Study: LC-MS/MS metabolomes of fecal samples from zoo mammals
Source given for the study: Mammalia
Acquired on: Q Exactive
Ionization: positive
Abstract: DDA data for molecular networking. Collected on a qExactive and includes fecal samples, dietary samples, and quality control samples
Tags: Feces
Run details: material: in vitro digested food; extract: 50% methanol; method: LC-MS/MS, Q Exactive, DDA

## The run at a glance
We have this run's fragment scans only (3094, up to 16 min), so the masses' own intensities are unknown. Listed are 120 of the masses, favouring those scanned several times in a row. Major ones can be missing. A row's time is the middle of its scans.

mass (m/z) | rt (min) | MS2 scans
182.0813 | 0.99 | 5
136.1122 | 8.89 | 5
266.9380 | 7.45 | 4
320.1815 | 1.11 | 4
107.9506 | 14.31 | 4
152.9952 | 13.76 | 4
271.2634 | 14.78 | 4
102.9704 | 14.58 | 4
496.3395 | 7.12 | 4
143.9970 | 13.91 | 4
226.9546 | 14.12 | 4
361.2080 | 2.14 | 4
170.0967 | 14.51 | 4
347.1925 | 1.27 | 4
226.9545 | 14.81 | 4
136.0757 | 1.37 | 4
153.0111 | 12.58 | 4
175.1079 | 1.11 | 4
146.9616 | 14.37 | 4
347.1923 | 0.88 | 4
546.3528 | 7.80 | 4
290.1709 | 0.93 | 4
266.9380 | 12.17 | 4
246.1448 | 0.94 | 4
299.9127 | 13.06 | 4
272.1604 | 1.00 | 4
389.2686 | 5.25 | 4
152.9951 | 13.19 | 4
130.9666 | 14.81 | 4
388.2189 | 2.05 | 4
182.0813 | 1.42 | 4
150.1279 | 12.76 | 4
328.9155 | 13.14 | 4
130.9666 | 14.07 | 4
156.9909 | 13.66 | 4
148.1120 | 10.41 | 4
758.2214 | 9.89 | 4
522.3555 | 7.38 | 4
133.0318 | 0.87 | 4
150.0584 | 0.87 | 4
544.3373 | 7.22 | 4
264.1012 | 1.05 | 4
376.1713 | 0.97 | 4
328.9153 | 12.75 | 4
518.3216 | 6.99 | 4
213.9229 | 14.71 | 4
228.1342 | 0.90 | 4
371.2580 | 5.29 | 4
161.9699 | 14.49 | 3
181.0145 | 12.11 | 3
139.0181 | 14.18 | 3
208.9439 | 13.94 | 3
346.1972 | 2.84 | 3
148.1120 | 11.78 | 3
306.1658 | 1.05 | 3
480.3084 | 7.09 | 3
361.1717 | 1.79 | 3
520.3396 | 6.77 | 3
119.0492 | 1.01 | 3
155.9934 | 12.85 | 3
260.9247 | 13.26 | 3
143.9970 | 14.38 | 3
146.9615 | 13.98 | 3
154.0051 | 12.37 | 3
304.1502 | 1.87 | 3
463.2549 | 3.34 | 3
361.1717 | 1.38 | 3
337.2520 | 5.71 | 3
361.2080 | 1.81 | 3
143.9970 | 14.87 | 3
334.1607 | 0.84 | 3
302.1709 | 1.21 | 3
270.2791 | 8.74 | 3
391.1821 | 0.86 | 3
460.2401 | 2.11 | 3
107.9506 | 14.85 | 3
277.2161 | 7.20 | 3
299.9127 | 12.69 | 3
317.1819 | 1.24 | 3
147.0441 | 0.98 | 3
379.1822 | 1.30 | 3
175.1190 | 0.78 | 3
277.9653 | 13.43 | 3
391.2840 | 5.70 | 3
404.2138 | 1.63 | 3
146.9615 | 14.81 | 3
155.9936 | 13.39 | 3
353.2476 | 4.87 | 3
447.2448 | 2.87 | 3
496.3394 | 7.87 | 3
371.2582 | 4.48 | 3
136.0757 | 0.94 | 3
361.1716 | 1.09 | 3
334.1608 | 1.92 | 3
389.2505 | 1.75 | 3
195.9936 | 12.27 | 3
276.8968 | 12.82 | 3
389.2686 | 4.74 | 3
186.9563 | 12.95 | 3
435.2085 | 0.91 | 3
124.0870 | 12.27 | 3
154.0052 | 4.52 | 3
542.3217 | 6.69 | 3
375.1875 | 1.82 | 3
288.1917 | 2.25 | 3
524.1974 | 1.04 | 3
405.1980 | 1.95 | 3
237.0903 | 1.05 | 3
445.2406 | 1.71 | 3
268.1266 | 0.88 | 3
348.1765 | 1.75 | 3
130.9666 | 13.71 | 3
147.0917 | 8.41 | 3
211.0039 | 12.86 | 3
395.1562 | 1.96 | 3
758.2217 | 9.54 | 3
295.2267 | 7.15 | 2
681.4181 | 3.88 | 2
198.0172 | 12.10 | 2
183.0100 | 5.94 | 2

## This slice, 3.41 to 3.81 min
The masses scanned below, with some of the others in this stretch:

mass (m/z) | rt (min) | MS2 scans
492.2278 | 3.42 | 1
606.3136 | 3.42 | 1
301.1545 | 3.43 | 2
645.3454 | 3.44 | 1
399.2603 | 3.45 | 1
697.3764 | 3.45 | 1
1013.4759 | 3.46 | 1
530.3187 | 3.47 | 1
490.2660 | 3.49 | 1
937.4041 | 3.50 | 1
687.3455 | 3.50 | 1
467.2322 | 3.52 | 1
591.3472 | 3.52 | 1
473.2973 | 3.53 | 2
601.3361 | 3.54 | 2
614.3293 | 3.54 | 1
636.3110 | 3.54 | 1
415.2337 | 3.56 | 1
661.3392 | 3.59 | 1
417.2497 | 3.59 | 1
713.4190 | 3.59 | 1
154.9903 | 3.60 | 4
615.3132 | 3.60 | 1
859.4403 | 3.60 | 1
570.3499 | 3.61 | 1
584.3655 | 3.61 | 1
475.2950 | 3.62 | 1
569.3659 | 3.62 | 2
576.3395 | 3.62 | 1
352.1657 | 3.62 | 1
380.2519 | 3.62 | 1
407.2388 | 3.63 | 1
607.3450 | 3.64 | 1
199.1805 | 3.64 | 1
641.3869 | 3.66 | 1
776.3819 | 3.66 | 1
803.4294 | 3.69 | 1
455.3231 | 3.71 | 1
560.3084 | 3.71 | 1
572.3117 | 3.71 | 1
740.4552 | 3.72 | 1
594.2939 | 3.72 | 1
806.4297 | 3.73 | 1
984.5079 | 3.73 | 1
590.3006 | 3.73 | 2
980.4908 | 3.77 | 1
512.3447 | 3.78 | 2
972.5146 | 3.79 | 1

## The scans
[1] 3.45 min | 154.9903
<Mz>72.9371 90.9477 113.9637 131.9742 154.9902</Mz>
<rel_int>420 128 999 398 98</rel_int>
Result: Likely inorganic or metal-containing ion.

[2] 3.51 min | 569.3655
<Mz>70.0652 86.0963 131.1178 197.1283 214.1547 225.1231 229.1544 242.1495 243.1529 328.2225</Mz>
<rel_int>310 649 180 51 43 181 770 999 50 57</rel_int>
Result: Ion formula probably C27H49N6O7+.
Annotated peaks: 70.0652 = C4H8N+; 86.0963 = C5H12N+; 131.1178 = C6H15N2O+; 197.1283 = C10H17N2O2+; 214.1547 = C10H20N3O2+; 225.1231 = C11H17N2O3+; 229.1544 = C11H21N2O3+; 242.1495 = C11H20N3O3+; 328.2225 = C16H30N3O4+

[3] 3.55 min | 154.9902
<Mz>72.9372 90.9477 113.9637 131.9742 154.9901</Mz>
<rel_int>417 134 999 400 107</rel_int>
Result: Likely inorganic or metal-containing ion.

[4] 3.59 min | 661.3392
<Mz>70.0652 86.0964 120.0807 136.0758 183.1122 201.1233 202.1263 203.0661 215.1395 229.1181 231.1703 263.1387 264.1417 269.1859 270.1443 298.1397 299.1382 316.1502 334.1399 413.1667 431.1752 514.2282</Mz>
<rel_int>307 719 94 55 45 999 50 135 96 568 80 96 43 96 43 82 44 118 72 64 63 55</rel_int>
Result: Small ions: 136.0758 C8H10NO+, 120.0807 C8H10N+, 86.0964 C5H12N+, 70.0652 C4H8N+. Possible markers: 86.0964 (leucine or isoleucine immonium), 70.0652 (proline immonium).

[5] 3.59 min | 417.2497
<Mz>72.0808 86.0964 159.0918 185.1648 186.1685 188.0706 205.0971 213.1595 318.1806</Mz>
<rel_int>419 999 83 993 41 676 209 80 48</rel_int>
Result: Tentatively CCC(C)C(N)C(=O)NC(C(=O)NC(Cc1c[nH]c2ccccc12)C(=O)O)C(C)C or a related isomer (C22H32N4O4, [M+H]+). Class: Polypeptides.
Annotated peaks: 72.0808 = C4H10N+; 86.0964 = C5H12N+; 159.0918 = C10H11N2+; 185.1648 = C10H21N2O+; 188.0706 = C11H10NO2+; 205.0971 = C11H13N2O2+; 213.1595 = C11H21N2O2+; 318.1806 = C17H24N3O3+ (loss of C5H9NO)
Possible structures for C22H32N4O4 [M+H]+ (probability): CCC(C)C(N)C(=O)NC(C(=O)NC(Cc1c[nH]c2ccccc12)C(=O)O)C(C)C, p=15%; CCC(C)C(NC(=O)C(N)C(C)C)C(=O)NC(Cc1c[nH]c2ccccc12)C(=O)O, p=8%; CC(C)CC(N)C(=O)NC(C(=O)NC(Cc1c[nH]c2ccccc12)C(=O)O)C(C)C, p=8%; something else, p=69%

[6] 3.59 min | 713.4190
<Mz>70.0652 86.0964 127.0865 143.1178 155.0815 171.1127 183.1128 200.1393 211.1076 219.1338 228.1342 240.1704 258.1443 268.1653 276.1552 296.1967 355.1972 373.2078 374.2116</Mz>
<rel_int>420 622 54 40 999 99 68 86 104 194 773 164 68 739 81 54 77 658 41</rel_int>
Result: Ion formula probably C32H57N8O10+.
Annotated peaks: 70.0652 = C4H8N+; 86.0964 = C5H12N+; 127.0865 = C6H11N2O+; 143.1178 = C7H15N2O+; 155.0815 = C7H11N2O2+; 171.1127 = C8H15N2O2+; 183.1128 = C9H15N2O2+; 200.1393 = C9H18N3O2+; 211.1076 = C10H15N2O3+; 219.1338 = C9H19N2O4+; 228.1342 = C10H18N3O3+; 240.1704 = C12H22N3O2+; 258.1443 = C11H20N3O4+; 268.1653 = C13H22N3O3+; 276.1552 = C11H22N3O5+; 296.1967 = C15H26N3O3+

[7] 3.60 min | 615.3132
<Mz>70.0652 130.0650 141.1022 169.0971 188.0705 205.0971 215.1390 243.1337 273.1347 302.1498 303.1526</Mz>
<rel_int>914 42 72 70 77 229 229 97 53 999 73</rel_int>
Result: Ion formula probably C30H43N6O8+.
Annotated peaks: 70.0652 = C4H8N+; 130.0650 = C9H8N+; 141.1022 = C7H13N2O+; 169.0971 = C8H13N2O2+; 188.0705 = C11H10NO2+; 205.0971 = C11H13N2O2+; 215.1390 = C10H19N2O3+; 243.1337 = C11H19N2O4+; 273.1347 = C14H17N4O2+; 302.1498 = C16H20N3O3+

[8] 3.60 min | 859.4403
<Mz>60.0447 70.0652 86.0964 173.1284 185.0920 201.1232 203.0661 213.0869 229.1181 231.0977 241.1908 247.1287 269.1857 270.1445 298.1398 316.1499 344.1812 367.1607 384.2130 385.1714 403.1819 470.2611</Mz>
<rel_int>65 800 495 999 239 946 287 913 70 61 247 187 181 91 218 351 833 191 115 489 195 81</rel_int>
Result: Likely formula C37H62N8O15 ([M+H]+, ion C37H63N8O15+).
Annotated peaks: 60.0447 = C2H6NO+; 70.0652 = C4H8N+; 86.0964 = C5H12N+; 173.1284 = C8H17N2O2+; 185.0920 = C8H13N2O3+; 201.1232 = C9H17N2O3+; 203.0661 = C7H11N2O5+; 213.0869 = C9H13N2O4+; 229.1181 = C10H17N2O4+; 231.0977 = C9H15N2O5+; 241.1908 = C13H25N2O2+; 247.1287 = C10H19N2O5+; 269.1857 = C14H25N2O3+; 270.1445 = C12H20N3O4+; 298.1398 = C13H20N3O5+; 316.1499 = C13H22N3O6+; 344.1812 = C15H26N3O6+; 470.2611 = C21H36N5O7+

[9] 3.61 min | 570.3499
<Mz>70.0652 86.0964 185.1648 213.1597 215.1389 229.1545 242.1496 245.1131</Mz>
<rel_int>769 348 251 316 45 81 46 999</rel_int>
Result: Composition C27H48N5O8+; not identified further. Class: Polypeptides.
Annotated peaks: 70.0652 = C4H8N+; 86.0964 = C5H12N+; 185.1648 = C10H21N2O+; 213.1597 = C11H21N2O2+; 215.1389 = C10H19N2O3+; 229.1545 = C11H21N2O3+; 242.1496 = C11H20N3O3+; 245.1131 = C10H17N2O5+

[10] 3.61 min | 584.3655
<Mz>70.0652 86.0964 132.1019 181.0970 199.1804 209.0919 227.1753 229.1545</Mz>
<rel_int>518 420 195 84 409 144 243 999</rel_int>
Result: Composition C28H50N5O8+; not identified further.
Annotated peaks: 70.0652 = C4H8N+; 86.0964 = C5H12N+; 132.1019 = C6H14NO2+; 181.0970 = C9H13N2O2+; 199.1804 = C11H23N2O+; 209.0919 = C10H13N2O3+; 227.1753 = C12H23N2O2+; 229.1545 = C11H21N2O3+

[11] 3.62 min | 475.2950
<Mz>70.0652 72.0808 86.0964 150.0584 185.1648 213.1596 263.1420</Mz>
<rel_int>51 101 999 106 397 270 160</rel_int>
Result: Likely formula C22H42N4O5S ([M+H]+, ion C22H43N4O5S+).
Annotated peaks: 70.0652 = C4H8N+; 72.0808 = C4H10N+; 86.0964 = C5H12N+; 150.0584 = C5H12NO2S+; 185.1648 = C10H21N2O+; 213.1596 = C11H21N2O2+; 263.1420 = C11H23N2O3S+

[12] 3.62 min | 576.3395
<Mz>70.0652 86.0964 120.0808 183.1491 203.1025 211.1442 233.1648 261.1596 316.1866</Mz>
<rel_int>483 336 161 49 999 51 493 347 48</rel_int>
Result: Likely formula C29H45N5O7 ([M+H]+, ion C29H46N5O7+).
Annotated peaks: 70.0652 = C4H8N+; 86.0964 = C5H12N+; 120.0808 = C8H10N+; 183.1491 = C10H19N2O+; 203.1025 = C8H15N2O4+; 211.1442 = C11H19N2O2+; 233.1648 = C14H21N2O+; 261.1596 = C15H21N2O2+; 316.1866 = C14H26N3O5+
Possible structures for C29H45N5O7 [M+H]+ (probability): CCC(C)C(NC(=O)C(N)Cc1ccccc1)C(=O)NC(CC(C)C)C(=O)N1CCCC1C(=O)NC(CO)C(=O)O (in silico), p=8%; CCC(C)C(NC(=O)C(CC(C)C)NC(=O)C(N)Cc1ccccc1)C(=O)N1CCCC1C(=O)NC(CO)C(=O)O (in silico), p=6%; something else, p=86%

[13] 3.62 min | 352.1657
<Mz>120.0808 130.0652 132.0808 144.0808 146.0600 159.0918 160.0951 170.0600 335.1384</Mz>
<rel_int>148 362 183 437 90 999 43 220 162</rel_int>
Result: [M+H]+, C20H21N3O3, C(Cc1ccccc1)(NC(=O)C(N)Cc1c[nH]c2ccccc12)C(=O)O, Trp-Phe [level 2] A positional isomer or stereoisomer could give the same spectrum.
Annotated peaks: 120.0808 = C8H10N+ phenylalanine immonium; 130.0652 = C9H8N+ indolylmethyl (quinolinium); 132.0808 = C9H10N+; 144.0808 = C10H10N+; 146.0600 = C9H8NO+; 159.0918 = C10H11N2+ tryptophan immonium; 170.0600 = C11H8NO+; 335.1384 = C20H19N2O3+ (loss of NH3)

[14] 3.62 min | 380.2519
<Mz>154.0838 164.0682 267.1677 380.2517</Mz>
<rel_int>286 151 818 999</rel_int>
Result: Likely formula C18H35N3O4 ([M+Na]+, ion C18H35N3NaO4+).
Annotated peaks: 154.0838 = C6H13NNaO2+; 164.0682 = C7H11NNaO2+; 267.1677 = C12H24N2NaO3+; 380.2517 = C18H35N3NaO4+ (precursor)
Possible structures for C18H35N3O4 [M+Na]+ (probability): Leu-Ile-Ile, CCC(C)C(NC(=O)C(NC(=O)C(N)CC(C)C)C(C)CC)C(=O)O, p=4%; Leu-Leu-Ile, CCC(C)C(NC(=O)C(CC(C)C)NC(=O)C(N)CC(C)C)C(=O)O, p=4%; Leu-leu-leu, CC(C)CC(N)C(=O)NC(CC(C)C)C(=O)NC(CC(C)C)C(=O)O, p=4%; Ile-Leu-Ile, CCC(C)C(N)C(=O)NC(CC(C)C)C(=O)NC(C(=O)O)C(C)CC, p=3%; something else, p=85%

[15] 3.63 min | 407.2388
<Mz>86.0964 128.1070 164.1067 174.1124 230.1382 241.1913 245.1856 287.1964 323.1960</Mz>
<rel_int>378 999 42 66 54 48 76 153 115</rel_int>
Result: Formula candidates: C18H35N2O8+ 0.71. If C18H35N2O8+: assigned product ions: 323.1960 C17H27N2O4+, 287.1964 C14H27N2O4+, 245.1856 C12H25N2O3+, 241.1913 C13H25N2O2+, 230.1382 C11H20NO4+, 174.1124 C8H16NO3+, 164.1067 C10H14NO+, 128.1070 C7H14NO+, 86.0964 C5H12N+.

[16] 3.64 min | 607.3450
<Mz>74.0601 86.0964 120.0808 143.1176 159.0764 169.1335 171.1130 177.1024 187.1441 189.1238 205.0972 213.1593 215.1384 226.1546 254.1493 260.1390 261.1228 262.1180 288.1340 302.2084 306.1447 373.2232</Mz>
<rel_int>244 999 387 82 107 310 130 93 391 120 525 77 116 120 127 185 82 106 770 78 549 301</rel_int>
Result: Likely formula C29H46N6O8 ([M+H]+, ion C29H47N6O8+).
Annotated peaks: 74.0601 = C3H8NO+; 86.0964 = C5H12N+; 120.0808 = C8H10N+; 143.1176 = C7H15N2O+; 159.0764 = C6H11N2O3+; 169.1335 = C9H17N2O+; 171.1130 = C8H15N2O2+; 177.1024 = C10H13N2O+; 187.1441 = C9H19N2O2+; 189.1238 = C8H17N2O3+; 205.0972 = C11H13N2O2+; 213.1593 = C11H21N2O2+; 215.1384 = C10H19N2O3+; 226.1546 = C11H20N3O2+; 254.1493 = C12H20N3O3+; 260.1390 = C14H18N3O2+; 261.1228 = C14H17N2O3+; 262.1180 = C13H16N3O3+; 288.1340 = C15H18N3O3+; 306.1447 = C15H20N3O4+; 373.2232 = C20H29N4O3+

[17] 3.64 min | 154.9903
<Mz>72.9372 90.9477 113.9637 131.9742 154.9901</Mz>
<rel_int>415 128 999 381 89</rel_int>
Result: Likely inorganic or metal-containing ion.

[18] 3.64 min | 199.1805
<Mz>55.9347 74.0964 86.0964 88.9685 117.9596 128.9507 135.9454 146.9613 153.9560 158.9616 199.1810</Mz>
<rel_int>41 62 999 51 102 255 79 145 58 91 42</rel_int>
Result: Ion formula probably C11H23N2O+. May be an in-source fragment.
Annotated peaks: 74.0964 = C4H12N+; 86.0964 = C5H12N+; 199.1810 = C11H23N2O+ (precursor)

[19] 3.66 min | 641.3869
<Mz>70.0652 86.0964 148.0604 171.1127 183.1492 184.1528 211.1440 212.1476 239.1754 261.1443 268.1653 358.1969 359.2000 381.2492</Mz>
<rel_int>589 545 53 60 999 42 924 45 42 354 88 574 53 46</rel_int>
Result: Likely formula C30H52N6O9 ([M+H]+, ion C30H53N6O9+).
Annotated peaks: 70.0652 = C4H8N+; 86.0964 = C5H12N+; 148.0604 = C5H10NO4+; 171.1127 = C8H15N2O2+; 183.1492 = C10H19N2O+; 211.1440 = C11H19N2O2+; 239.1754 = C13H23N2O2+; 261.1443 = C11H21N2O5+; 268.1653 = C13H22N3O3+; 358.1969 = C16H28N3O6+
Possible structures for C30H52N6O9 [M+H]+ (probability): CC(C)CC(NC(=O)C(CCC(=O)O)NC(=O)C(CC(C)C)NC(=O)CNC(=O)C(CC(C)C)NC(=O)C1CCCN1)C(=O)O (in silico), p=12%; CCC(C)C(N)C(=O)NC(CCC(=O)O)C(=O)NC(CC(C)C)C(=O)N1CCCC1C(=O)NC(CC(C)C)C(=O)NCC(=O)O, p=4%; CCC(C)C(NC(=O)C1CCCN1C(=O)C(CC(=O)O)NC(=O)C(CC(C)C)NC(=O)C(N)CC(C)C)C(=O)NC(C)C(=O)O (in silico), p=3%; something else, p=81%

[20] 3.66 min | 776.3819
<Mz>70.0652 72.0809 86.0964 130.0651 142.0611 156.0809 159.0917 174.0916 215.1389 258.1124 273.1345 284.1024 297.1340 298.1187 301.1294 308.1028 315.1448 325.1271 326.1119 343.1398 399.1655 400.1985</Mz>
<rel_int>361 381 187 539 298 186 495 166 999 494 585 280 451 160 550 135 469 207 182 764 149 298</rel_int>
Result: Ion formula probably C36H54N7O12+.
Annotated peaks: 70.0652 = C4H8N+; 72.0809 = C4H10N+; 86.0964 = C5H12N+; 130.0651 = C9H8N+; 142.0611 = C5H8N3O2+; 156.0809 = C11H10N+; 159.0917 = C10H11N2+; 174.0916 = C11H12NO+; 215.1389 = C10H19N2O3+; 258.1124 = C15H16NO3+; 273.1345 = C14H17N4O2+; 284.1024 = C15H14N3O3+; 298.1187 = C16H16N3O3+; 301.1294 = C15H17N4O3+; 308.1028 = C17H14N3O3+; 315.1448 = C16H19N4O3+; 326.1119 = C15H14N6O3+•; 343.1398 = C17H19N4O4+; 400.1985 = C20H26N5O4+

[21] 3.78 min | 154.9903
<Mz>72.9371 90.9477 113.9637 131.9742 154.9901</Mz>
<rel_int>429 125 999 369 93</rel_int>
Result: Likely inorganic or metal-containing ion.

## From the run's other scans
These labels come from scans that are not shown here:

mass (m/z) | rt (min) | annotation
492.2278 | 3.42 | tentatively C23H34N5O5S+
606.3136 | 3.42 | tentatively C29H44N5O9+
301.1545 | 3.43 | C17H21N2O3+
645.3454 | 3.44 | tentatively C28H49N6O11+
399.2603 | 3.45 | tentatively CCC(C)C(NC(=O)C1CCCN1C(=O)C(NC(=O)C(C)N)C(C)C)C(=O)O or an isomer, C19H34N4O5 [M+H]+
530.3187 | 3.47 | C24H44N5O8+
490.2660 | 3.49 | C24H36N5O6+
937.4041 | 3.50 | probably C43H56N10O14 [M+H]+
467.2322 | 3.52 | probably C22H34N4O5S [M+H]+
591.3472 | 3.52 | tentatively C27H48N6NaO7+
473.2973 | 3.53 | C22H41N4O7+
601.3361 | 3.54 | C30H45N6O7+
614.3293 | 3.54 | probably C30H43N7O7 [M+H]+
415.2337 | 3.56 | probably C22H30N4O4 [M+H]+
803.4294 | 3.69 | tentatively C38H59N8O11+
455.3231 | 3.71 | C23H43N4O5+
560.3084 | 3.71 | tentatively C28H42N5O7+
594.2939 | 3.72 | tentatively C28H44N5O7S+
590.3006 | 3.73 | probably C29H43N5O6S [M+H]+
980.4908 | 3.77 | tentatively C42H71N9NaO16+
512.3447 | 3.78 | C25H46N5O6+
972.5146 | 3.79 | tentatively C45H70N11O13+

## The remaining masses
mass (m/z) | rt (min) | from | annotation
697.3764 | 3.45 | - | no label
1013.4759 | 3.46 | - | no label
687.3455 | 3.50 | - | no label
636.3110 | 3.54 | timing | probably [M+Na]+ of the molecule that gives 614.3293 (C30H43N7O7)
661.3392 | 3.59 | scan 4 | no label
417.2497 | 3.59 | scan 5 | tentatively CCC(C)C(N)C(=O)NC(C(=O)NC(Cc1c[nH]c2ccccc12)C(=O)O)C(C)C or an isomer, C22H32N4O4 [M+H]+
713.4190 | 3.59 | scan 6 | tentatively C32H57N8O10+
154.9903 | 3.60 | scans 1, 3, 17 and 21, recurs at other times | probably an inorganic or metal-containing ion (perhaps background, or a peak's tail)
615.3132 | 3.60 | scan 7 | tentatively C30H43N6O8+
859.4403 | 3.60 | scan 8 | probably C37H62N8O15 [M+H]+
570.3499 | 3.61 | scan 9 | C27H48N5O8+
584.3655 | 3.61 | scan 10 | C28H50N5O8+
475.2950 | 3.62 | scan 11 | probably C22H42N4O5S [M+H]+
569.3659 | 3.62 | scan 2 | tentatively C27H49N6O7+
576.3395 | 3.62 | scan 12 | probably C29H45N5O7 [M+H]+
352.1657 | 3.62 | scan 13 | putatively Trp-Phe, C20H21N3O3 [M+H]+
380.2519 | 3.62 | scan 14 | probably C18H35N3O4 [M+Na]+
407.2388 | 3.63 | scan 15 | no label
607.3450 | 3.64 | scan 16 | probably C29H46N6O8 [M+H]+
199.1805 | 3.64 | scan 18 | tentatively C11H23N2O+
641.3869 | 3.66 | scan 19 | probably C30H52N6O9 [M+H]+
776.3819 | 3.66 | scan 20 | tentatively C36H54N7O12+
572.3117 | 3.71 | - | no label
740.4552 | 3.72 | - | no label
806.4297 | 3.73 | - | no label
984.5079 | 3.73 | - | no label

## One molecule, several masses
- At 3.54 min, 2 masses probably come from one molecule, C30H43N7O7: 614.3293 [M+H]+ and 636.3110 [M+Na]+.